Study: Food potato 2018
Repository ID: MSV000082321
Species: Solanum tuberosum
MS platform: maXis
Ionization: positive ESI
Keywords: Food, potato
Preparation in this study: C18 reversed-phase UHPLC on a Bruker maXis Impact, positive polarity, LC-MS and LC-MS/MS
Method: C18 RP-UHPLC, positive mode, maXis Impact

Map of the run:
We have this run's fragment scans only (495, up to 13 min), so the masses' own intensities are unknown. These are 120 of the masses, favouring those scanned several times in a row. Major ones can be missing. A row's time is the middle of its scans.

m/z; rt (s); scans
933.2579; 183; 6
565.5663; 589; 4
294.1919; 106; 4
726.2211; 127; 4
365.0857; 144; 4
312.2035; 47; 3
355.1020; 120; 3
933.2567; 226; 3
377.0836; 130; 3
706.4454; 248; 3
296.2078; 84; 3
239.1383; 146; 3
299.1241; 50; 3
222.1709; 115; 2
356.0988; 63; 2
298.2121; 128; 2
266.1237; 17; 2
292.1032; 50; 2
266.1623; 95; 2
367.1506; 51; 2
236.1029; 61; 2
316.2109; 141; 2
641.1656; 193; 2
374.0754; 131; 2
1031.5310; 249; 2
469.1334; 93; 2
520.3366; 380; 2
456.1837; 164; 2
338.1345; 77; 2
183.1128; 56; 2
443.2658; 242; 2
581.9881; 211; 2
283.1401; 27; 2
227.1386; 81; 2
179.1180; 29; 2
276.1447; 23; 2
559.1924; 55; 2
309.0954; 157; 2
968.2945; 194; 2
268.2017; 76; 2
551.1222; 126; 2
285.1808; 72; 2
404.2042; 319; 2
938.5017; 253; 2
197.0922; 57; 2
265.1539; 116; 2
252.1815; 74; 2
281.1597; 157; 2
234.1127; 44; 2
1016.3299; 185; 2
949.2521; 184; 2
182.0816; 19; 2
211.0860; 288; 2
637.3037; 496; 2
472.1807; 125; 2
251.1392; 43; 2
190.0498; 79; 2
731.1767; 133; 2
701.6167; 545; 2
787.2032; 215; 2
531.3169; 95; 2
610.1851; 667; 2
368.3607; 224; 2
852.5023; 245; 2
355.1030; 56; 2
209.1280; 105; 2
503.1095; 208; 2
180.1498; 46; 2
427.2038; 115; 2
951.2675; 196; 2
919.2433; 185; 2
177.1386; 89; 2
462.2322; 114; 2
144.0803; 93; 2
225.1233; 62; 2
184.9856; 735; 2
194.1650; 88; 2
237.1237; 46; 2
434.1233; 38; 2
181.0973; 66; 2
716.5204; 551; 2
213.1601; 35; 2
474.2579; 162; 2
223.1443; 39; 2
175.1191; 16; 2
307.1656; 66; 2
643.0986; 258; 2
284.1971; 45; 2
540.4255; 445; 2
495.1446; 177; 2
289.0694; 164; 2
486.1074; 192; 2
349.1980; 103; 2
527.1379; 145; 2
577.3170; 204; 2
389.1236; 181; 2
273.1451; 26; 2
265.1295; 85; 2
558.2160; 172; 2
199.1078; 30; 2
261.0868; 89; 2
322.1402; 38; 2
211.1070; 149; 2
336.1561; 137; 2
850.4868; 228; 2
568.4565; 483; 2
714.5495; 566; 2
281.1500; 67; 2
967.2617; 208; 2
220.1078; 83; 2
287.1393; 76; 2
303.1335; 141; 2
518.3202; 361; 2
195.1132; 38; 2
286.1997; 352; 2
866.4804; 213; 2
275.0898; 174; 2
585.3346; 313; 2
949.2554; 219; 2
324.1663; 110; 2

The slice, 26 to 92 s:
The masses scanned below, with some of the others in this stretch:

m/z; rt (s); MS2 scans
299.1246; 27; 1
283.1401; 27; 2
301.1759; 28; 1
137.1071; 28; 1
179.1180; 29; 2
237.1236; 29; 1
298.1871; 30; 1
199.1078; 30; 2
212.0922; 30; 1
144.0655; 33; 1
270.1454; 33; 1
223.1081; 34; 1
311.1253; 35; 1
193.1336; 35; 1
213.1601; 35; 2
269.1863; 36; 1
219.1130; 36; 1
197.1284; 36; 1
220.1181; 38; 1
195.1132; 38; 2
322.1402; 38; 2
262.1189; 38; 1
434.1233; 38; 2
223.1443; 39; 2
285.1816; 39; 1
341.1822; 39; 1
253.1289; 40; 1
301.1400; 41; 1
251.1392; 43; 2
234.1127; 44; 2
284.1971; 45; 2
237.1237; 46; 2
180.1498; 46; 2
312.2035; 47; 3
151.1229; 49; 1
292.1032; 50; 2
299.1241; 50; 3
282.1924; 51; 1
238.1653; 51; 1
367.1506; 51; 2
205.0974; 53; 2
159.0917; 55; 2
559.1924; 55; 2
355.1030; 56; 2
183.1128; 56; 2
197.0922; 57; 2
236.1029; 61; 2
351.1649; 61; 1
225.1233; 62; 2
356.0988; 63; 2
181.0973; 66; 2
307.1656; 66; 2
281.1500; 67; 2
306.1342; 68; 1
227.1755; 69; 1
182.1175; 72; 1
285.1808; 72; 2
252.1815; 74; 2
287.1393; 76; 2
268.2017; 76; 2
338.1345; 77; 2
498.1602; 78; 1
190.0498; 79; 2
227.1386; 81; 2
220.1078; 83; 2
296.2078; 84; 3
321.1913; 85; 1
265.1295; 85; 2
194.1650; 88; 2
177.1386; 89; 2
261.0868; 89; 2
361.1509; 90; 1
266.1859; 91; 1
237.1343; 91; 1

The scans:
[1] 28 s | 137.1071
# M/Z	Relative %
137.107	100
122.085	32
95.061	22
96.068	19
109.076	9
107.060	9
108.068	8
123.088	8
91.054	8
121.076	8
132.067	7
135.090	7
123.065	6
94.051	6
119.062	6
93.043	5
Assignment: Ion C8H13N2+, likely [M+H]+ of C8H12N2; structure open. Confidence 0.83.
Fragment ions: 137.107 = C8H13N2+ (precursor) | 121.076 = C7H9N2+ | 109.076 = C6H9N2+ | 107.060 = C6H7N2+ | 95.061 = C5H7N2+ | 93.043 = C5H5N2+ | 91.054 = C7H7+

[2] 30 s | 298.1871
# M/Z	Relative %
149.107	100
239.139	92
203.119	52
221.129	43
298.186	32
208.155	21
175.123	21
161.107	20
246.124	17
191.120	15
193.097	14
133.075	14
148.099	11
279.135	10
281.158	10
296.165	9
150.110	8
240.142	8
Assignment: Ion formula probably C13H24N5O3+. Confidence 0.51.
Fragment ions: 298.186 = C13H24N5O3+ (precursor) | 281.158 = C13H21N4O3+ | 239.139 = C12H19N2O3+ | 221.129 = C12H17N2O2+ | 208.155 = C10H18N5+ | 203.119 = C12H15N2O+ | 193.097 = C10H13N2O2+ | 191.120 = C11H15N2O+ | 175.123 = C11H15N2+ | 161.107 = C10H13N2+ | 149.107 = C9H13N2+ | 133.075 = C8H9N2+

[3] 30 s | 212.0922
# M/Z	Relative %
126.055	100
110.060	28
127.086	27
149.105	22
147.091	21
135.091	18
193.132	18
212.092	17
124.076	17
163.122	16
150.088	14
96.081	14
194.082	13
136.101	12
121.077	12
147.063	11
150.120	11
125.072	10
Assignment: Ion formula probably C10H14NO4+.

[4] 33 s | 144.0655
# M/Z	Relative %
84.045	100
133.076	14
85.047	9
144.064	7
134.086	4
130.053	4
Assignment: Ion C6H10NO3+, likely [M+H]+ of C6H9NO3; structure open. Confidence 0.92.
Fragment ions: 144.064 = C6H10NO3+ (precursor) | 84.045 = C4H6NO+
Ranked candidates for C6H9NO3 [M+H]+: 0.42 Methyl L-pyroglutamate, COC(=O)C1CCC(O)=N1 | 0.58 not listed

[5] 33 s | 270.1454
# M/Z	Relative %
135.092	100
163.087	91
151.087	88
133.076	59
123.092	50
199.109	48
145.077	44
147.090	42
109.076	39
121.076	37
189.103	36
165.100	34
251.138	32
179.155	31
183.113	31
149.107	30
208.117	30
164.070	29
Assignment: Ion C12H20N3O4+, likely [M+H]+ of C12H19N3O4; structure open. Confidence 0.73.
Fragment ions: 199.109 = C9H15N2O3+ | 189.103 = C11H13N2O+ | 183.113 = C9H15N2O2+ | 179.155 = C11H19N2+ | 165.100 = C9H13N2O+ | 164.070 = C9H10NO2+ | 163.087 = C9H11N2O+ | 151.087 = C8H11N2O+ | 149.107 = C9H13N2+ | 147.090 = C9H11N2+ | 145.077 = C9H9N2+ | 135.092 = C8H11N2+ | 133.076 = C8H9N2+ | 123.092 = C7H11N2+ | 121.076 = C7H9N2+ | 109.076 = C6H9N2+

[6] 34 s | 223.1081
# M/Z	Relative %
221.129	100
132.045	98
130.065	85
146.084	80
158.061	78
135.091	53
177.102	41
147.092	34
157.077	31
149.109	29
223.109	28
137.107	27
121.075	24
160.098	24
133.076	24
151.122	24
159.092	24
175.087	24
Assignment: Ion C11H15N2O3+, likely [M+H]+ of C11H14N2O3; structure open. Confidence 0.75.
Fragment ions: 223.109 = C11H15N2O3+ (precursor) | 177.102 = C10H13N2O+ | 175.087 = C10H11N2O+ | 159.092 = C10H11N2+ | 158.061 = C10H8NO+ | 157.077 = C10H9N2+ | 151.122 = C9H15N2+ | 149.109 = C9H13N2+ | 147.092 = C9H11N2+ | 137.107 = C8H13N2+ | 135.091 = C8H11N2+ | 133.076 = C8H9N2+ | 132.045 = C8H6NO+ | 130.065 = C9H8N+ | 121.075 = C7H9N2+

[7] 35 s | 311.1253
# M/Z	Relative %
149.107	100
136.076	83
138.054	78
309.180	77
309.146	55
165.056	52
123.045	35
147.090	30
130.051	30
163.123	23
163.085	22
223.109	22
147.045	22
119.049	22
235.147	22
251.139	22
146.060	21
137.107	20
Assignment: Composition C14H19N2O6+; not identified further. Confidence 0.91. Class: Carboxylic acids and derivatives. This scan alone may not settle the call.
Fragment ions: 223.109 = C11H15N2O3+ | 165.056 = C9H9O3+ | 163.123 = C10H15N2+ | 163.085 = C9H11N2O+ | 149.107 = C9H13N2+ | 147.090 = C9H11N2+ | 147.045 = C9H7O2+ | 146.060 = C9H8NO+ | 138.054 = C7H8NO2+ | 137.107 = C8H13N2+ | 136.076 = C8H10NO+ | 130.051 = C5H8NO3+ | 123.045 = C7H7O2+ | 119.049 = C8H7O+

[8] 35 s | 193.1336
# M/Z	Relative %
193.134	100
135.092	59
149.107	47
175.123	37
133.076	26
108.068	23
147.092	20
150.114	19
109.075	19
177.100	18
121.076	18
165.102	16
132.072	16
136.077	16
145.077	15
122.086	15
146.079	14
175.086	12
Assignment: Ion C11H17N2O+, likely [M+H]+ of C11H16N2O; structure open. Confidence 0.79.
Fragment ions: 193.134 = C11H17N2O+ (precursor) | 177.100 = C10H13N2O+ | 175.123 = C11H15N2+ | 165.102 = C9H13N2O+ | 149.107 = C9H13N2+ | 147.092 = C9H11N2+ | 145.077 = C9H9N2+ | 136.077 = C8H10NO+ | 135.092 = C8H11N2+ | 133.076 = C8H9N2+ | 121.076 = C7H9N2+ | 109.075 = C6H9N2+

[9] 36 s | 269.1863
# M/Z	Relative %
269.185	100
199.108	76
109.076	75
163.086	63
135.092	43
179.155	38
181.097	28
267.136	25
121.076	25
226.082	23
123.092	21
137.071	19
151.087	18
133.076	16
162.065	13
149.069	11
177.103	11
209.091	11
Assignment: Tentative formulas, best first: C14H25N2O3+, score 0.20.

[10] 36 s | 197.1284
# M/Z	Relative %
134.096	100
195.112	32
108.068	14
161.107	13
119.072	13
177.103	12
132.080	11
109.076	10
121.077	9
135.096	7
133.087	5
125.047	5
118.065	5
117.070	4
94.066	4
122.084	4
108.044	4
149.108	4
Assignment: Ion C10H17N2O2+, likely [M+H]+ of C10H16N2O2; structure open. Confidence 0.84.
Fragment ions: 161.107 = C10H13N2+ | 134.096 = C9H12N+ | 132.080 = C9H10N+ | 121.077 = C7H9N2+ | 118.065 = C8H8N+ | 117.070 = C9H9+ | 109.076 = C6H9N2+ | 94.066 = C6H8N+
Ranked candidates for C10H16N2O2 [M+H]+: 0.21 Amyclenomycin, NC1C=CC(CCC(N)C(=O)O)C=C1 | 0.08 NCCCCn1c(C=O)ccc1CO (in silico) | 0.71 not listed

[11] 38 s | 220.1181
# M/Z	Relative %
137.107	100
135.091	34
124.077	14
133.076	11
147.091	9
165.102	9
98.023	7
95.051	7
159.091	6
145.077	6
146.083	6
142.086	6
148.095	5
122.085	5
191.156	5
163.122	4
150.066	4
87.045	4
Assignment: Composition C9H18NO5+; not identified further. Some main peaks are unassigned, so the spectrum may be mixed.

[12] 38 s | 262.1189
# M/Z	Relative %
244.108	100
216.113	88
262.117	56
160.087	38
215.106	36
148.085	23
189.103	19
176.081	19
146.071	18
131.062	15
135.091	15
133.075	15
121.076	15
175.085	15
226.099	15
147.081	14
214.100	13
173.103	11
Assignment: Ion formula probably C13H16N3O3+. Confidence 0.86.
Fragment ions: 262.117 = C13H16N3O3+ (precursor) | 244.108 = C13H14N3O2+ | 226.099 = C13H12N3O+ | 216.113 = C12H14N3O+ | 189.103 = C11H13N2O+ | 176.081 = C9H10N3O+ | 175.085 = C10H11N2O+ | 160.087 = C9H10N3+ | 148.085 = C8H10N3+ | 147.081 = C10H11O+ | 146.071 = C8H8N3+ | 135.091 = C8H11N2+ | 133.075 = C8H9N2+ | 131.062 = C8H7N2+ | 121.076 = C7H9N2+

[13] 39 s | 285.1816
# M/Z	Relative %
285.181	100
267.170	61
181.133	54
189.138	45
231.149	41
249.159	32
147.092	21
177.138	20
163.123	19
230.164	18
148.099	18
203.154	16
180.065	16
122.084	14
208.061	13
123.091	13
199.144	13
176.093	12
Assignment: Losses from the precursor: H2O to 267.170, 2 H2O to 249.159, 3 H2O to 231.149. Tentative formulas, best first: C14H25N2O4+, score 0.76. Top candidate: [M+H]+ of C14H24N2O4. If C14H25N2O4+: fragment formulas: 267.170 C14H23N2O3+, 249.159 C14H21N2O2+, 231.149 C14H19N2O+, 203.154 C13H19N2+, 199.144 C10H19N2O2+, 189.138 C12H17N2+, 181.133 C10H17N2O+, 177.138 C11H17N2+, 176.093 C7H14NO4+, 163.123 C10H15N2+, 147.092 C9H11N2+, 123.091 C7H11N2+.

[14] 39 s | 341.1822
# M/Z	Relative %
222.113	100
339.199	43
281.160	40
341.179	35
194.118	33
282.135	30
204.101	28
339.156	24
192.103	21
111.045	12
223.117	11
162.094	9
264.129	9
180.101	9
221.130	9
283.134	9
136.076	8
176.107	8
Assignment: Losses from the precursor: C2H4O2 to 281.160.

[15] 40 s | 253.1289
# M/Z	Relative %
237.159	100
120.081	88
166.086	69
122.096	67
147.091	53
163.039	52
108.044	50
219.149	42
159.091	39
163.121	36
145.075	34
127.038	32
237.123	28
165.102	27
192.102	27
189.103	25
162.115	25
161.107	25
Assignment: Ion C11H17N4O3+, likely [M+H]+ of C11H16N4O3; structure open. This scan alone may not settle the call. Confidence 0.71.
Fragment ions: 166.086 = C9H12NO2+ | 165.102 = C9H13N2O+ | 163.121 = C10H15N2+ | 163.039 = C9H7O3+ | 161.107 = C10H13N2+ | 159.091 = C10H11N2+ | 147.091 = C9H11N2+ | 145.075 = C9H9N2+ | 127.038 = C6H7O3+ | 122.096 = C8H12N+ | 120.081 = C8H10N+ | 108.044 = C6H6NO+

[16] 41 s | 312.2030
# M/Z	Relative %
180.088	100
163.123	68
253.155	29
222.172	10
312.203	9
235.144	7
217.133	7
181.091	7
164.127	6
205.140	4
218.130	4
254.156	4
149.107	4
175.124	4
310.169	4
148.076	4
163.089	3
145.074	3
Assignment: No confident match or formula.

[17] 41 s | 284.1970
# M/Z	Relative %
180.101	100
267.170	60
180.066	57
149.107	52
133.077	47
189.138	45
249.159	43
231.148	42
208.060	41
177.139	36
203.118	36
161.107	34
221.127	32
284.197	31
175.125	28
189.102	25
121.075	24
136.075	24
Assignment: Ion formula probably C14H26N3O3+. Confidence 0.56.
Fragment ions: 284.197 = C14H26N3O3+ (precursor) | 267.170 = C14H23N2O3+ | 249.159 = C14H21N2O2+ | 231.148 = C14H19N2O+ | 221.127 = C12H17N2O2+ | 203.118 = C12H15N2O+ | 189.138 = C12H17N2+ | 189.102 = C11H13N2O+ | 180.101 = C10H14NO2+ | 177.139 = C11H17N2+ | 175.125 = C11H15N2+ | 149.107 = C9H13N2+ | 136.075 = C8H10NO+ | 133.077 = C8H9N2+ | 121.075 = C7H9N2+

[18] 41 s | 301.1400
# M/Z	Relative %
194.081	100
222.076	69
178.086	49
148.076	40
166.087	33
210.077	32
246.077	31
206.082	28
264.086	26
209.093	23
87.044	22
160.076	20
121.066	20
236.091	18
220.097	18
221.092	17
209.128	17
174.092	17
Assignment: Ion formula probably C13H21N2O6+. This scan alone may not settle the call. Confidence 0.89.
Fragment ions: 236.091 = C12H14NO4+ | 222.076 = C11H12NO4+ | 221.092 = C11H13N2O3+ | 220.097 = C12H14NO3+ | 210.077 = C10H12NO4+ | 209.128 = C11H17N2O2+ | 209.093 = C10H13N2O3+ | 206.082 = C11H12NO3+ | 194.081 = C10H12NO3+ | 178.086 = C10H12NO2+ | 174.092 = C11H12NO+ | 166.087 = C9H12NO2+ | 160.076 = C10H10NO+ | 148.076 = C9H10NO+ | 121.066 = C8H9O+ | 87.044 = C4H7O2+

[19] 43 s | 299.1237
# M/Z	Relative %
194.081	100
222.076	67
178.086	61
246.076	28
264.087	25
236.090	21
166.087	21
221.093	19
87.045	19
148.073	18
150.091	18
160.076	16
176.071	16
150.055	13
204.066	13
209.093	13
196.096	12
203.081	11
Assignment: Ion formula probably C13H19N2O6+. Confidence 0.81.
Fragment ions: 264.087 = C13H14NO5+ | 246.076 = C13H12NO4+ | 236.090 = C12H14NO4+ | 222.076 = C11H12NO4+ | 221.093 = C11H13N2O3+ | 209.093 = C10H13N2O3+ | 204.066 = C11H10NO3+ | 203.081 = C11H11N2O2+ | 196.096 = C10H14NO3+ | 194.081 = C10H12NO3+ | 178.086 = C10H12NO2+ | 176.071 = C10H10NO2+ | 166.087 = C9H12NO2+ | 160.076 = C10H10NO+ | 150.091 = C9H12NO+ | 150.055 = C8H8NO2+ | 87.045 = C4H7O2+

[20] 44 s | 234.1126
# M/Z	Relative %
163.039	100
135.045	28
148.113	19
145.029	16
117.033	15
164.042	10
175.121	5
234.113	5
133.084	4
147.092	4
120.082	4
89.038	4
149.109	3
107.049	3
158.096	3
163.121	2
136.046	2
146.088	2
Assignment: Ion formula probably C13H16NO3+. Confidence 0.69. Class: Cinnamic acids and derivatives.
Fragment ions: 234.113 = C13H16NO3+ (precursor) | 163.039 = C9H7O3+ | 148.113 = C10H14N+ | 145.029 = C9H5O2+ | 135.045 = C8H7O2+ | 117.033 = C8H5O+
Ranked candidates: 0.14 3-(3,4-dihydroxyphenyl)-1-pyrrolidin-1-ylprop-2-en-1-one, O=C(C=Cc1ccc(O)c(O)c1)N1CCCC1 as [M+H]+ | 0.06 CC(C)(O)CNC(=O)C=Cc1ccc(O)c(O)c1 as [M+H-H2O]+ (in silico) | 0.80 not listed

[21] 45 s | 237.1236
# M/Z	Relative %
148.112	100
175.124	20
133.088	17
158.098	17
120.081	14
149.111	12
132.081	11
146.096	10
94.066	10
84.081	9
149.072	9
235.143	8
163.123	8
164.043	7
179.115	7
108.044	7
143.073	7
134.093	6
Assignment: Composition C12H17N2O3+; not identified further. Confidence 0.99.
Fragment ions: 179.115 = C10H15N2O+ | 175.124 = C11H15N2+ | 163.123 = C10H15N2+ | 158.098 = C11H12N+ | 149.072 = C8H9N2O+ | 148.112 = C10H14N+ | 146.096 = C10H12N+ | 132.081 = C9H10N+ | 120.081 = C8H10N+ | 108.044 = C6H6NO+ | 94.066 = C6H8N+ | 84.081 = C5H10N+

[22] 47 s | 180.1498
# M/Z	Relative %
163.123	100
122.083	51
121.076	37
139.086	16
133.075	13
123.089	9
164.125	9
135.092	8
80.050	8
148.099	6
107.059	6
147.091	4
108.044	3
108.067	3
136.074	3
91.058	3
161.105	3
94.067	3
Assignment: Ion C10H18N3+, likely [M+H]+ of C10H17N3; structure open. Confidence 0.95.
Fragment ions: 163.123 = C10H15N2+ | 135.092 = C8H11N2+ | 121.076 = C7H9N2+ | 107.059 = C6H7N2+ | 80.050 = C5H6N+

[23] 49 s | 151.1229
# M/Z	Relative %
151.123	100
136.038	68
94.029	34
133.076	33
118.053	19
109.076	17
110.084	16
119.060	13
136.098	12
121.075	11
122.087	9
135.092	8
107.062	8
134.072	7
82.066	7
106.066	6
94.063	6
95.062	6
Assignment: Ion C9H15N2+, likely [M+H]+ of C9H14N2; structure open. Some main peaks are unassigned, so the spectrum may be mixed.

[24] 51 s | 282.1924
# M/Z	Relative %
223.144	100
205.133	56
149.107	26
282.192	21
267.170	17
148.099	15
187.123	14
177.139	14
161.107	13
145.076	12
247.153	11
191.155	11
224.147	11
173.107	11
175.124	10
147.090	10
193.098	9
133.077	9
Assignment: Losses from the precursor: H2O + NH3 to 247.153.

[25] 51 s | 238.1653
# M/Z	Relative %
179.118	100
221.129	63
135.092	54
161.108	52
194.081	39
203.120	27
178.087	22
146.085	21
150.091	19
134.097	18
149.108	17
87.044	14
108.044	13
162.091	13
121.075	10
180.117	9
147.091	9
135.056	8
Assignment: Unassigned.

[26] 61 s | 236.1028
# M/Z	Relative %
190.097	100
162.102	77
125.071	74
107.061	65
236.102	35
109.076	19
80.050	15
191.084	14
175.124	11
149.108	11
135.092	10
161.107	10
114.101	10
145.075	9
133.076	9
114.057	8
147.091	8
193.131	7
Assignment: Ion C11H14N3O3+, likely [M+H]+ of C11H13N3O3; structure open. Confidence 0.86.
Fragment ions: 236.102 = C11H14N3O3+ (precursor) | 190.097 = C10H12N3O+ | 162.102 = C9H12N3+ | 161.107 = C10H13N2+ | 149.108 = C9H13N2+ | 147.091 = C9H11N2+ | 145.075 = C9H9N2+ | 135.092 = C8H11N2+ | 133.076 = C8H9N2+ | 125.071 = C6H9N2O+ | 109.076 = C6H9N2+ | 107.061 = C6H7N2+ | 80.050 = C5H6N+

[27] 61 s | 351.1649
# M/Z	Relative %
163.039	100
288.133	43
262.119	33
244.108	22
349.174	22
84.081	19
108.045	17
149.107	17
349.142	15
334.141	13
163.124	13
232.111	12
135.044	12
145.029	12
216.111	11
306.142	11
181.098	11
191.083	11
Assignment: Ion formula probably C16H23N4O5+. This scan alone may not settle the call. Confidence 0.79.
Fragment ions: 334.141 = C16H20N3O5+ | 306.142 = C15H20N3O4+ | 288.133 = C15H18N3O3+ | 262.119 = C13H16N3O3+ | 244.108 = C13H14N3O2+ | 216.111 = C12H14N3O+ | 181.098 = C9H13N2O2+ | 163.124 = C10H15N2+ | 163.039 = C9H7O3+ | 149.107 = C9H13N2+ | 145.029 = C9H5O2+ | 135.044 = C8H7O2+ | 108.045 = C6H6NO+ | 84.081 = C5H10N+

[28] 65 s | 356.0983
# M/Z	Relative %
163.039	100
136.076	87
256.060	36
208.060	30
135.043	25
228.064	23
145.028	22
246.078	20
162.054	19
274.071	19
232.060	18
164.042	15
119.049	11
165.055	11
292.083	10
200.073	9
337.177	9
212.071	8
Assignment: Reads as metal adduct ion. Confidence 0.50.

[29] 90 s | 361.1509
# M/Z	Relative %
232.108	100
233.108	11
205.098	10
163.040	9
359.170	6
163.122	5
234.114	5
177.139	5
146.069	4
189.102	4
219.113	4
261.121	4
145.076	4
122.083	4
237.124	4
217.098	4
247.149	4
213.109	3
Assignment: Losses from the precursor: C5H7NO3 to 232.108. Tentative formulas, best first: C17H21N4O5+, score 0.33.

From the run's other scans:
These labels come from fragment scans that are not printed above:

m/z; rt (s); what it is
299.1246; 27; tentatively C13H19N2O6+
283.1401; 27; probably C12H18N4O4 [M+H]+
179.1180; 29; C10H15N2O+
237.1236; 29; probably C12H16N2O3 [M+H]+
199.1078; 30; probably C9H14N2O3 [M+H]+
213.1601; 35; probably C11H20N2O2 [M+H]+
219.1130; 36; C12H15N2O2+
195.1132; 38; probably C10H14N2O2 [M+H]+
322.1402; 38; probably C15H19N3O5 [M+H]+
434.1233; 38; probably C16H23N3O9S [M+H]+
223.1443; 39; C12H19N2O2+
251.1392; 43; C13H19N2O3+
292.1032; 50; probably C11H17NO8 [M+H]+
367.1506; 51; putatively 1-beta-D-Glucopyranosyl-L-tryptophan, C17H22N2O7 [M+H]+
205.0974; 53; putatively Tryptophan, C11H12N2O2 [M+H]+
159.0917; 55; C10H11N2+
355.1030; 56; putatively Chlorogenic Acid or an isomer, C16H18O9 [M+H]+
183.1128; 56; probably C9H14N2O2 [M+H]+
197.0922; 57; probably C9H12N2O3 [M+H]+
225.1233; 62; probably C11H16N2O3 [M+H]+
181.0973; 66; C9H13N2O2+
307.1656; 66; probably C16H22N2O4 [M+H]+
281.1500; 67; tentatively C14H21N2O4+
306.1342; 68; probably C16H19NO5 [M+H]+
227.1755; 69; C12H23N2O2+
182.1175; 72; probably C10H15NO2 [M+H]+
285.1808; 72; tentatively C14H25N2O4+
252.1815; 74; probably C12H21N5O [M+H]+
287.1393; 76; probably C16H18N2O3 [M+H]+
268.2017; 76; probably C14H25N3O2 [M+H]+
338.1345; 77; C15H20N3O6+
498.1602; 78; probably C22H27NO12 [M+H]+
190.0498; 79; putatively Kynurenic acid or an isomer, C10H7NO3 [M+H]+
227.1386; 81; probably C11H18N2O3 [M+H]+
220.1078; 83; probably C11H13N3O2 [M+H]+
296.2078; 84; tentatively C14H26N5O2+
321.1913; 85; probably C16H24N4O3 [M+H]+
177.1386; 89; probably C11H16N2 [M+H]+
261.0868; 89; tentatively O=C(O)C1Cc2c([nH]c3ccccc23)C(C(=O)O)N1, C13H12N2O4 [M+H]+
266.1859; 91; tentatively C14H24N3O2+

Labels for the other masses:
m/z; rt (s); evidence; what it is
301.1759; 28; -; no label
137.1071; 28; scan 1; probably C8H12N2 [M+H]+
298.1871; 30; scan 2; tentatively C13H24N5O3+
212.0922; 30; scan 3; tentatively C10H14NO4+
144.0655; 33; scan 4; probably C6H9NO3 [M+H]+
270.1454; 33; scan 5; probably C12H19N3O4 [M+H]+
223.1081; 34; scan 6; probably C11H14N2O3 [M+H]+
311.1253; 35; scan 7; probably C14H19N2O6+
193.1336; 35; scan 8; probably C11H16N2O [M+H]+
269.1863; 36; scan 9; no label
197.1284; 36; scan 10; probably C10H16N2O2 [M+H]+
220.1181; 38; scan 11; probably C9H18NO5+ (the spectrum may be mixed)
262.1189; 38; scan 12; tentatively C13H16N3O3+
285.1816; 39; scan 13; no label
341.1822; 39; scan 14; no label
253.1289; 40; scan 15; probably C11H16N4O3 [M+H]+
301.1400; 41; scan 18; tentatively C13H21N2O6+
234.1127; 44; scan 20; tentatively C13H16NO3+
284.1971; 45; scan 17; tentatively C14H26N3O3+
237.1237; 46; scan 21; C12H17N2O3+
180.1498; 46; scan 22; probably C10H17N3 [M+H]+
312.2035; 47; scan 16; no label
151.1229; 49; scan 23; probably C9H14N2 [M+H]+ (the spectrum may be mixed)
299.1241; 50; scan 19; tentatively C13H19N2O6+
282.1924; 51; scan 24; no label
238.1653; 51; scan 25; no label
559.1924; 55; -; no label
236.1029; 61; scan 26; probably C11H13N3O3 [M+H]+
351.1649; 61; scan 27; tentatively C16H23N4O5+
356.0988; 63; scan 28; probably a metal adduct ion
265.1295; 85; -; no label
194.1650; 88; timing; probably [M+NH4]+ of the molecule that gives 177.1386 (C11H16N2)
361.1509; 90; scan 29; no label
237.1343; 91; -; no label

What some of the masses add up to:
- At 89 s, 2 masses probably come from one molecule, C11H16N2: 177.1386 [M+H]+ and 194.1650 [M+NH4]+.